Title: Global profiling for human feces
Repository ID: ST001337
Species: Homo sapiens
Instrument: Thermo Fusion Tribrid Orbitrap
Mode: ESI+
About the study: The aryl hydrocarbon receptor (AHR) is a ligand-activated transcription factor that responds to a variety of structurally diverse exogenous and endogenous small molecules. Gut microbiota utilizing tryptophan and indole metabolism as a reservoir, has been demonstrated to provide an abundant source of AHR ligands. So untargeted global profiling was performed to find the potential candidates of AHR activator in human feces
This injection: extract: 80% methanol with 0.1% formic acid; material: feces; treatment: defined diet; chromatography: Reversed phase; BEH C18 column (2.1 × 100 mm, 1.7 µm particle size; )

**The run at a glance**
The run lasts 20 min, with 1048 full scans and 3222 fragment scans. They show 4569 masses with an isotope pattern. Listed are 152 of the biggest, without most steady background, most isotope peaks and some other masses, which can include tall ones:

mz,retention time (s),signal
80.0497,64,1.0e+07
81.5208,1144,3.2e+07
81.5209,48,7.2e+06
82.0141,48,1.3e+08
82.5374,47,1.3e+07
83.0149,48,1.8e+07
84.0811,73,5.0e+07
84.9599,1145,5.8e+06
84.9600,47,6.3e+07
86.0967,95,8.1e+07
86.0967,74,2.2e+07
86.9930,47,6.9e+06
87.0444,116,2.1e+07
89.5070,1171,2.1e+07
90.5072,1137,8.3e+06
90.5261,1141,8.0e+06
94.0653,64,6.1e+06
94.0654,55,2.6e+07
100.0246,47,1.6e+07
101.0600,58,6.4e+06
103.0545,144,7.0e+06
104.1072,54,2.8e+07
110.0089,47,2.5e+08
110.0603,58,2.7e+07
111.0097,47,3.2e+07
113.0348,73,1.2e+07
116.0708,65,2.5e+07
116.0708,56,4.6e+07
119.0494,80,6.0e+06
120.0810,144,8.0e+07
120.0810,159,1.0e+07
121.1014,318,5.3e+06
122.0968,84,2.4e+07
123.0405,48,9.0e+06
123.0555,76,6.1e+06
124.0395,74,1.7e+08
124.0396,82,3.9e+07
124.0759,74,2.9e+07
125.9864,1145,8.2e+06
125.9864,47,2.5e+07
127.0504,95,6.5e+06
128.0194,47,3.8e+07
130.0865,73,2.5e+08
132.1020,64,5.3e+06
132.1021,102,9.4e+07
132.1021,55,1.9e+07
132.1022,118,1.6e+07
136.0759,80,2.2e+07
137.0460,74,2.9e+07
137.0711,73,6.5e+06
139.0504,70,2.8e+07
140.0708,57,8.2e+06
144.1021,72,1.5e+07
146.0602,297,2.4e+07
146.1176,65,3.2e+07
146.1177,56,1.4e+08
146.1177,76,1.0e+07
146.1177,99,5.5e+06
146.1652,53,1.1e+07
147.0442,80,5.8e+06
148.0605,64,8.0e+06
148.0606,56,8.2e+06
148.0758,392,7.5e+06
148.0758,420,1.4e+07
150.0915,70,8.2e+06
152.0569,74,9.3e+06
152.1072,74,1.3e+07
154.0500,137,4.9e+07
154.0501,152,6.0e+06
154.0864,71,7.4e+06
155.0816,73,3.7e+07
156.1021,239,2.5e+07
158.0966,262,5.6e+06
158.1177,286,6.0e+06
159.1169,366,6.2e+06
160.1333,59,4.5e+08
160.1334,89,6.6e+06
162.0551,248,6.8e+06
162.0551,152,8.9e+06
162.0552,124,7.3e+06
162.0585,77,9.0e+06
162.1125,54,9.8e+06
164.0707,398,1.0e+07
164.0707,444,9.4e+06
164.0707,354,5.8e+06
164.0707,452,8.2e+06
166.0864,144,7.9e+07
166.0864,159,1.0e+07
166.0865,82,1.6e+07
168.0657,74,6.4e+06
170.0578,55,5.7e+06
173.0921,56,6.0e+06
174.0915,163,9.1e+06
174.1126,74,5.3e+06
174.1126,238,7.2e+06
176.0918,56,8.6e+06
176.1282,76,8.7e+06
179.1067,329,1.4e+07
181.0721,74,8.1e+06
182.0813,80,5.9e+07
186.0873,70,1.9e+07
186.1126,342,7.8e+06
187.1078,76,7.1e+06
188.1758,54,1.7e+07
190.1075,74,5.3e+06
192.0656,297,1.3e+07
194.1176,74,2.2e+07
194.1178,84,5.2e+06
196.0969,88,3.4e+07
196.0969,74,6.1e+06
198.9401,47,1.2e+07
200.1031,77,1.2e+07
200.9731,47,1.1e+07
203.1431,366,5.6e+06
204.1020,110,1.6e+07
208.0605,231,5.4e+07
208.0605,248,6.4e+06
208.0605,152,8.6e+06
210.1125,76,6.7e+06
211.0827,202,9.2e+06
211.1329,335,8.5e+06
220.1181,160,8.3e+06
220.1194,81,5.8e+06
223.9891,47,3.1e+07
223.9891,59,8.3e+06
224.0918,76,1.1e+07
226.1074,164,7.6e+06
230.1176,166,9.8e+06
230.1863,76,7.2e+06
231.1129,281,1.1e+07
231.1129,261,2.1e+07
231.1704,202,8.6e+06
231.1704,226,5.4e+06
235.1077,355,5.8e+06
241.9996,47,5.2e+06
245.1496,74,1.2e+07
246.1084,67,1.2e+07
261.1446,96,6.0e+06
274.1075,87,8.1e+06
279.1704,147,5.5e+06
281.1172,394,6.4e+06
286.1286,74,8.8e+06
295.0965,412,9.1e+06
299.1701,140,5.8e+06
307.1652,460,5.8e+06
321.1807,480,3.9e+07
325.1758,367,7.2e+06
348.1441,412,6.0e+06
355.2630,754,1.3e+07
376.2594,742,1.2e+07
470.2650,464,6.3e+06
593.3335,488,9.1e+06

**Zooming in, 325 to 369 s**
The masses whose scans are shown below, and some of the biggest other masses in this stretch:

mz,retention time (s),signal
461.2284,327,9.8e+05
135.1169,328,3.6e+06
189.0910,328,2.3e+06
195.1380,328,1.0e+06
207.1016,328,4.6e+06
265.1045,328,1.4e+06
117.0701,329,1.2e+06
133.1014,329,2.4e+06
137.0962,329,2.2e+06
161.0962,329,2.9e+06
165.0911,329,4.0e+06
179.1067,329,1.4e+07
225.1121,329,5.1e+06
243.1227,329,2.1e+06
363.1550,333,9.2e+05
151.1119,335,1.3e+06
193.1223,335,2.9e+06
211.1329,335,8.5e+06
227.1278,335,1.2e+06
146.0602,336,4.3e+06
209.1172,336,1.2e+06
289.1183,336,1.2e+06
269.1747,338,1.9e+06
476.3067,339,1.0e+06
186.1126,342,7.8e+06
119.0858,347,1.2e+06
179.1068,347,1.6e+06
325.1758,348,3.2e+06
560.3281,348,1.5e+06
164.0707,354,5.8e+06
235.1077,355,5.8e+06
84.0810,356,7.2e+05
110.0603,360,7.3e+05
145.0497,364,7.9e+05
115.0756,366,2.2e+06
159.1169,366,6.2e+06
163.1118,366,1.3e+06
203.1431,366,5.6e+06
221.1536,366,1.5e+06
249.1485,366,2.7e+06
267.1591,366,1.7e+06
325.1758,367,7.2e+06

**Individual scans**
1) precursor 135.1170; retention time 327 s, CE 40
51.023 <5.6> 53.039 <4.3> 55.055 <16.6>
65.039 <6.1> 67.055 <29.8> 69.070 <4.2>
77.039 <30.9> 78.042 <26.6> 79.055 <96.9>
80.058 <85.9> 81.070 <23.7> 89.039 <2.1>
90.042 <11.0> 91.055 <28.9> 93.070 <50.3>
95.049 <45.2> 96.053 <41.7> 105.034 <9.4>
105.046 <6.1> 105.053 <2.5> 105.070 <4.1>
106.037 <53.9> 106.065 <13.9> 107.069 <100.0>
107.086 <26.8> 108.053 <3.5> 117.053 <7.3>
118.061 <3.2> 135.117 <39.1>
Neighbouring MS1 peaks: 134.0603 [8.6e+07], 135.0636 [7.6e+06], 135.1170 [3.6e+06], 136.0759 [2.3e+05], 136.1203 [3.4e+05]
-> Mass differences fit C3H6 to 93.070, C4H8 to 79.055. Ion formula C10H15+; adduct and structure open. The spectrum may be mixed.

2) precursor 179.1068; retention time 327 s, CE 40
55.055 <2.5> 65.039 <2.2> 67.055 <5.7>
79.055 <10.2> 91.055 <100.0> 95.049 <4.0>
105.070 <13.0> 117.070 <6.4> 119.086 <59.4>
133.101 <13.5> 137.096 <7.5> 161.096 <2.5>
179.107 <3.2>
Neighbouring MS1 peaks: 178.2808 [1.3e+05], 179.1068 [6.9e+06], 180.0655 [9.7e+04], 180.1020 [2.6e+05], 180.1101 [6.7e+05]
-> Ion formula C11H15O2+; adduct and structure open.

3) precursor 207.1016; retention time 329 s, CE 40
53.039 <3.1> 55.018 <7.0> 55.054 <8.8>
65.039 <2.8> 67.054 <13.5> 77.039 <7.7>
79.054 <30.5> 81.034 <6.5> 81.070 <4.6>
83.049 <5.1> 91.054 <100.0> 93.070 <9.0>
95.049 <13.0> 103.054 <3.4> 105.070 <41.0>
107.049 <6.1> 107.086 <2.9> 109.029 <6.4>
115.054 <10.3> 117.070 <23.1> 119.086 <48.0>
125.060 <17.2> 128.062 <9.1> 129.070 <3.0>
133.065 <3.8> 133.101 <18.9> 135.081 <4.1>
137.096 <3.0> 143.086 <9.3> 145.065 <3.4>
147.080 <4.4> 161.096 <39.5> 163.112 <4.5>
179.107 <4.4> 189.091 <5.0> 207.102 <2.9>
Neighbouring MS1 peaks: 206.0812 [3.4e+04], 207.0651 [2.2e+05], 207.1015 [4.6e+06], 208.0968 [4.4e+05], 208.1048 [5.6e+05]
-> Ion formula C12H15O3+; adduct and structure open.

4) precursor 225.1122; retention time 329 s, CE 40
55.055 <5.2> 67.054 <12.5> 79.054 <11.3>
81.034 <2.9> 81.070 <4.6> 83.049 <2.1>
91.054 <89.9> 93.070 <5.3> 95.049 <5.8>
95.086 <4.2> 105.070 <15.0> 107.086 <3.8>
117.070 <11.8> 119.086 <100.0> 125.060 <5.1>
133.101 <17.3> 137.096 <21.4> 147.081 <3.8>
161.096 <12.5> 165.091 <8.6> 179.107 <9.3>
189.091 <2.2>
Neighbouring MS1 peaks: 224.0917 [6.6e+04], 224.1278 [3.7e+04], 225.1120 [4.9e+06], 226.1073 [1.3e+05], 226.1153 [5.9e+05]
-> Ion formula C12H17O4+; adduct and structure open.

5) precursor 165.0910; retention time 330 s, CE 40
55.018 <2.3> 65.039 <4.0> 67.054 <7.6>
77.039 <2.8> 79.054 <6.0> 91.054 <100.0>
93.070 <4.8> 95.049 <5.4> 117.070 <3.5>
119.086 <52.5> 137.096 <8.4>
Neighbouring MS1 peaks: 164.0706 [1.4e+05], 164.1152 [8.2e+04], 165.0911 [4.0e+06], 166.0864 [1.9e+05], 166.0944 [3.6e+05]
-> Ion formula C10H13O2+; adduct and structure open.

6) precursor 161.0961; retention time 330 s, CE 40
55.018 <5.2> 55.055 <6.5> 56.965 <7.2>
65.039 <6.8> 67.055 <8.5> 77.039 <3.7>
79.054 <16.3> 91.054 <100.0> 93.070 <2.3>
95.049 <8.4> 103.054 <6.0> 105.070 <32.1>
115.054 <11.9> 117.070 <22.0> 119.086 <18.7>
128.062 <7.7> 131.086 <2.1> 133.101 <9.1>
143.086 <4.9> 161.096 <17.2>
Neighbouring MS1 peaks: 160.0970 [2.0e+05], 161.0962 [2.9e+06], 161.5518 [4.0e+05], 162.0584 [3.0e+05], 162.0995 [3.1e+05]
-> Appears at about the same time as scan 3, which has this ion among its fragments, so it may be a piece broken off in the ion source. Without that clue: Ion formula C11H13O+; adduct and structure open.

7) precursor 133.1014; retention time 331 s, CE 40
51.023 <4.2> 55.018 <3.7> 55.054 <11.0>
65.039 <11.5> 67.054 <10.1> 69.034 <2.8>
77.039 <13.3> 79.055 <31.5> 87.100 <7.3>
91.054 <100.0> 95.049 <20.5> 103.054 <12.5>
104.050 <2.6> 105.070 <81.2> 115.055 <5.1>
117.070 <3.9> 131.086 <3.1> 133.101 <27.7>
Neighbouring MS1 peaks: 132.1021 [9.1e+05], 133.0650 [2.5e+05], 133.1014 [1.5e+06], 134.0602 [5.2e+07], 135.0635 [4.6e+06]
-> Appears at about the same time as scan 2, which has this ion among its fragments, so it may be a piece formed before the scan. Without that clue: Ion formula C10H13+; adduct and structure open.

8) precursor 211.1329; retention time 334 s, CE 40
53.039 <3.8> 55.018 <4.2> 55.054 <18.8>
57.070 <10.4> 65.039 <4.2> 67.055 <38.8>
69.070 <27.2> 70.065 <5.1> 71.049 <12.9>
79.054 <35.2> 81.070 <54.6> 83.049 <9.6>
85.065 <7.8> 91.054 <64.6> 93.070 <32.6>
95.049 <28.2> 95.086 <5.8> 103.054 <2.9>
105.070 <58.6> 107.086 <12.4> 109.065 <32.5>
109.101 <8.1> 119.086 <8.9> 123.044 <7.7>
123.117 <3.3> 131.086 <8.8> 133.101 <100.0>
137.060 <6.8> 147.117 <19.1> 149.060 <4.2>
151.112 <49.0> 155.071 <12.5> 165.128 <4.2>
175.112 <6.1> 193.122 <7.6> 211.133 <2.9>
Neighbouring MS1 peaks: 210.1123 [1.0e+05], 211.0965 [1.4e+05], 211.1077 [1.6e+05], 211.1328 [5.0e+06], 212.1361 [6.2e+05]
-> Likely formula C12H18O3 ([M+H]+, ion C12H19O3+).
Candidates for C12H18O3 [M+H]+, with the chance of each:
- Jasmonic acid, CCC=CCC1C(=O)CCC1CC(=O)O 0.37
- CCCCC=CC1CC2OC(=O)CC2O1 0.06
- something else 0.57

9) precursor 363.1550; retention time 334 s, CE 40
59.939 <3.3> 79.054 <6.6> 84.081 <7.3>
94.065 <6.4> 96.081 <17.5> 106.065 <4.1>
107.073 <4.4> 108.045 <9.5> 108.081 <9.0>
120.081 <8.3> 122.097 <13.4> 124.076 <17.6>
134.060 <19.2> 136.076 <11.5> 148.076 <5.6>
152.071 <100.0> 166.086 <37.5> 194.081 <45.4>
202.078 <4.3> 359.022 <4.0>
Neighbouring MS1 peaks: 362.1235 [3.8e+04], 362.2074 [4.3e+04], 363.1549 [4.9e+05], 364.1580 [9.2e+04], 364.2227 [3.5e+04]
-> Likely formula C18H22N2O6 ([M+H]+, ion C18H23N2O6+).

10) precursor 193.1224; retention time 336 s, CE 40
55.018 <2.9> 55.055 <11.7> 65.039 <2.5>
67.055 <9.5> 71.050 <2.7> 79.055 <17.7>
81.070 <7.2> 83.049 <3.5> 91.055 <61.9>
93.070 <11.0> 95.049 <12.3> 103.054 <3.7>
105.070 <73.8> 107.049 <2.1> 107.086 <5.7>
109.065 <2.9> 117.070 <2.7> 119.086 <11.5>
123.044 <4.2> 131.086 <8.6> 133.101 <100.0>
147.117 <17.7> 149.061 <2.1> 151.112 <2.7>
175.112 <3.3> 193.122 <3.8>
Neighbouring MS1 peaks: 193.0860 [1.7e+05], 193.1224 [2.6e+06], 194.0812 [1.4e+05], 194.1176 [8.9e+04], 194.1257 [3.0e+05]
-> Comes out with scan 8, and together they fit one molecule, C12H18O3, as [M+H]+ there and [M+H-H2O]+ here. Mass differences fit CH2O2 to 147.117, C2H4O2 to 133.101. [M+H-H2O]+ of C12H18O3; probably Jasmonic acid, CCC=CCC1C(=O)CCC1CC(=O)O or a near isomer.
Candidates for C12H18O3 [M+H-H2O]+, with the chance of each:
- Jasmonic acid, CCC=CCC1C(=O)CCC1CC(=O)O 0.44
- something else 0.56

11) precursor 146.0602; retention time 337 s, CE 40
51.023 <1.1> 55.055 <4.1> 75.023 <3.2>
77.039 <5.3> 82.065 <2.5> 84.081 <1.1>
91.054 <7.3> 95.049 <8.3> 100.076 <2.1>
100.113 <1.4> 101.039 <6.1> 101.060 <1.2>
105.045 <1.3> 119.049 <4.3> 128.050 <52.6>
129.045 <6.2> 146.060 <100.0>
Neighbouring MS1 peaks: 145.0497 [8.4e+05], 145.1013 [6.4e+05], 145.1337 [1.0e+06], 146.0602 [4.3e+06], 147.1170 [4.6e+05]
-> Ion formula C9H8NO+; adduct and structure open.

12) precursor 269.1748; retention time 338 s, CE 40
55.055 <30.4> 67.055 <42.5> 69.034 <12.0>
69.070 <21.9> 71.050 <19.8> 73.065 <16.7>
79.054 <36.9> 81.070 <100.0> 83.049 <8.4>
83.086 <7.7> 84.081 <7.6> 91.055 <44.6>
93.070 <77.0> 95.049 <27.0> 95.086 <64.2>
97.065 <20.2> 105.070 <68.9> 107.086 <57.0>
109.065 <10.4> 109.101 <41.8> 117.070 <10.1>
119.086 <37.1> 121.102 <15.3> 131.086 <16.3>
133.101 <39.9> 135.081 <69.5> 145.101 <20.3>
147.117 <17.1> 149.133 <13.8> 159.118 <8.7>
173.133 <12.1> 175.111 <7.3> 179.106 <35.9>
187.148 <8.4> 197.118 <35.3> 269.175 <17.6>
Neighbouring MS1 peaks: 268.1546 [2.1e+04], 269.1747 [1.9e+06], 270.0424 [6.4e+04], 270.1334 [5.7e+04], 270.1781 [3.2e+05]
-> Ion formula C15H25O4+; adduct and structure open.

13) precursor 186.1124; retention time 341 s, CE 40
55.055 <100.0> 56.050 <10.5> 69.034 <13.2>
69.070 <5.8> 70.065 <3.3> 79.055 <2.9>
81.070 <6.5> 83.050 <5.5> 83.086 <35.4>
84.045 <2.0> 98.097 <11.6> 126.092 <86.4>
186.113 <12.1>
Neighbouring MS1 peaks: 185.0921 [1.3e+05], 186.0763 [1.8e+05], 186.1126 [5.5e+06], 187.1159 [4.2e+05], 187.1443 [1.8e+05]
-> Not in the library, but it fragments like Levetiracetam acid (CCC(C(=O)O)N1CCCC1=O) offset by +14.0157 = +CH2. That gives C9H15NO3 ([M+H]+). The scaffold is a hypothesis.

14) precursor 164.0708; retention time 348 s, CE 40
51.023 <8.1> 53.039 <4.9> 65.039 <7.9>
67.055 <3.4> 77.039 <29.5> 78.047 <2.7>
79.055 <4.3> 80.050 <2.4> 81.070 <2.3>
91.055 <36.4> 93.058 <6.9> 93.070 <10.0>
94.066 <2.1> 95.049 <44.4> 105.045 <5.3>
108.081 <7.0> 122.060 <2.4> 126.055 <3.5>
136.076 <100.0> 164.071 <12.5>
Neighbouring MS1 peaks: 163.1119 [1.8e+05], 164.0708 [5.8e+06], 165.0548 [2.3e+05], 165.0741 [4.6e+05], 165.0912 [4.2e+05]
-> Ion formula C9H10NO2+; adduct and structure open.

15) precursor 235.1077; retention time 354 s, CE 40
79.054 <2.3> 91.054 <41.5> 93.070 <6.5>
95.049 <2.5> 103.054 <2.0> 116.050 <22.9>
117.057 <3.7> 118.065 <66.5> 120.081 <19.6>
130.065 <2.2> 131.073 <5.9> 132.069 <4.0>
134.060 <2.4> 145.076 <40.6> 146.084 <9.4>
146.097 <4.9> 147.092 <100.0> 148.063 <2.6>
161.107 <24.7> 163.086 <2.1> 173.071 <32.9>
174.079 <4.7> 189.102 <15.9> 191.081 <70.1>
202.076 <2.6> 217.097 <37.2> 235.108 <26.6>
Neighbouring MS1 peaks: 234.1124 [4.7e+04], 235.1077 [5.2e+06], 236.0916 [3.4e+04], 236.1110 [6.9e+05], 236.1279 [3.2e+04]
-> Mass differences fit H2O to 217.097, CH2O2 to 189.102, C2H2O3 to 161.107. [M+H]+ of C12H14N2O3; best candidate, uncertain: 4-(2-hydroxyethyl)-6,7-dimethyl-1H-quinoxaline-2,3-dione, Cc1cc2[nH]c(=O)c(=O)n(CCO)c2cc1C.
Candidates for C12H14N2O3 [M+H]+, with the chance of each:
- 4-(2-hydroxyethyl)-6,7-dimethyl-1H-quinoxaline-2,3-dione, Cc1cc2[nH]c(=O)c(=O)n(CCO)c2cc1C 0.60
- something else 0.40

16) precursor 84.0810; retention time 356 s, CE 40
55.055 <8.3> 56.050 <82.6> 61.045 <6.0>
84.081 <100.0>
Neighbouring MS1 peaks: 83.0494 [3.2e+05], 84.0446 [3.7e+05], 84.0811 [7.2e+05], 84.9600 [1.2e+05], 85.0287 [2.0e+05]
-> Mass differences fit C2H4 to 56.050. Likely formula C5H9N ([M+H]+, ion C5H10N+).
Candidates for C5H9N [M+H]+, with the chance of each:
- Pentanenitrile, CCCCC#N 0.08
- 2-Methylbutyronitrile, CCC(C)C#N 0.06
- something else 0.86

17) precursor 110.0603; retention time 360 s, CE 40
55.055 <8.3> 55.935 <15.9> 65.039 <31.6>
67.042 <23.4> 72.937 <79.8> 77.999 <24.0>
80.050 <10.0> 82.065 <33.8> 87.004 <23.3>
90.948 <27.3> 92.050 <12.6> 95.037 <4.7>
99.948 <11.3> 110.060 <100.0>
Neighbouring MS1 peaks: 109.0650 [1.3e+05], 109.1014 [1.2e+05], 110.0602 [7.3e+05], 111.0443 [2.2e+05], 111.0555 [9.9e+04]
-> Mass differences fit H2O to 92.050, CO to 82.065, CH2O to 80.050, CH3NO to 65.039. Ion formula probably C6H8NO+.

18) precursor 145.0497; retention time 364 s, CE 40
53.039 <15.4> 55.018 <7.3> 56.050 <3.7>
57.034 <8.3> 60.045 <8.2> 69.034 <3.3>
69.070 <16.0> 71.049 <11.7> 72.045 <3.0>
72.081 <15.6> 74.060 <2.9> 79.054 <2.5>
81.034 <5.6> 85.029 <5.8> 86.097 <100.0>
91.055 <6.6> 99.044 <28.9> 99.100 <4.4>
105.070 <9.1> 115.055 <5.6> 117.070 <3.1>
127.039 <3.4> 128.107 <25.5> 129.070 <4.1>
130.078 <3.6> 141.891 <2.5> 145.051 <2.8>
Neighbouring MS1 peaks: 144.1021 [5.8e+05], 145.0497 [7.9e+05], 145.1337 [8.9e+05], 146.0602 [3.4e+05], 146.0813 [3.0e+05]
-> No formula scored well. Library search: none. The spectrum may be mixed.

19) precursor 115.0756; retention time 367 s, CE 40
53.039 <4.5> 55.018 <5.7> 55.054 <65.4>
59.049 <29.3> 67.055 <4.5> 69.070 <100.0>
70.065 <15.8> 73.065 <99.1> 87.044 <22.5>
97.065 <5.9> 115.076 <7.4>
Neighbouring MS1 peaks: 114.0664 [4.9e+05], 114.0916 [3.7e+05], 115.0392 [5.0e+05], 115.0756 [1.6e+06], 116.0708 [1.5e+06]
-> Mass differences fit C2H4 to 87.044, C2H2O to 73.065, CH2O2 to 69.070, C2H4O2 to 55.054. No formula scored well. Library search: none.

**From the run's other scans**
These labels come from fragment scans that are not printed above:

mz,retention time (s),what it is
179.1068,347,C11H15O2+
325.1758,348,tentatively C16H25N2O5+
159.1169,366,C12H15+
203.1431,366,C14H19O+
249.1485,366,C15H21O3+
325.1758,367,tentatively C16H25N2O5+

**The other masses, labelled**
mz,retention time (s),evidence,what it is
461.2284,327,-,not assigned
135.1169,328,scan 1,probably C10H15+ (the spectrum may be mixed)
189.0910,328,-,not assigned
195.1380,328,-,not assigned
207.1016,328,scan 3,C12H15O3+
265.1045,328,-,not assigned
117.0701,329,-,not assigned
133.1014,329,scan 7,C10H13+
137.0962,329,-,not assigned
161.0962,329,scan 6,C11H13O+
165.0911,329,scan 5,C10H13O2+
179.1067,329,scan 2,C11H15O2+
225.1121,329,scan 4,C12H17O4+
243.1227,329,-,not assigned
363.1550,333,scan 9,probably C18H22N2O6 [M+H]+
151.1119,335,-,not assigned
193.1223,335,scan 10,"likely Jasmonic acid or an isomer, C12H18O3 [M+H-H2O]+"
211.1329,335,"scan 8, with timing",probably [M+H]+ of the molecule that gives 193.1223 (likely Jasmonic acid or an isomer)
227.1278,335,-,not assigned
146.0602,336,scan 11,C9H8NO+
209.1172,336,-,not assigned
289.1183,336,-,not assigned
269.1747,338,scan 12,C15H25O4+
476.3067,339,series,"likely a PEG-type polymer or detergent, in a series 44.026 Da apart in neutral mass"
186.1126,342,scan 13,probably C9H15NO3 [M+H]+
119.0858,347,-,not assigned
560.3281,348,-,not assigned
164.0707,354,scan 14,C9H10NO2+
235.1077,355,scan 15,"tentatively 4-(2-hydroxyethyl)-6,7-dimethyl-1H-quinoxaline-2,3-dione, C12H14N2O3 [M+H]+"
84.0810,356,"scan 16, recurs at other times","probably C5H9N [M+H]+ (perhaps background, or a peak's tail)"
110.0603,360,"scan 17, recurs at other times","tentatively C6H8NO+ (perhaps background, or a peak's tail)"
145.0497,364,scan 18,not assigned
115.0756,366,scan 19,not assigned
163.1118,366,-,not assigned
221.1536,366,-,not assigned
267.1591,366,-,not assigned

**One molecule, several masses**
- At 335 s, 2 masses probably come from one molecule, likely Jasmonic acid or an isomer (C12H18O3): 193.1223 [M+H-H2O]+ and 211.1329 [M+H]+.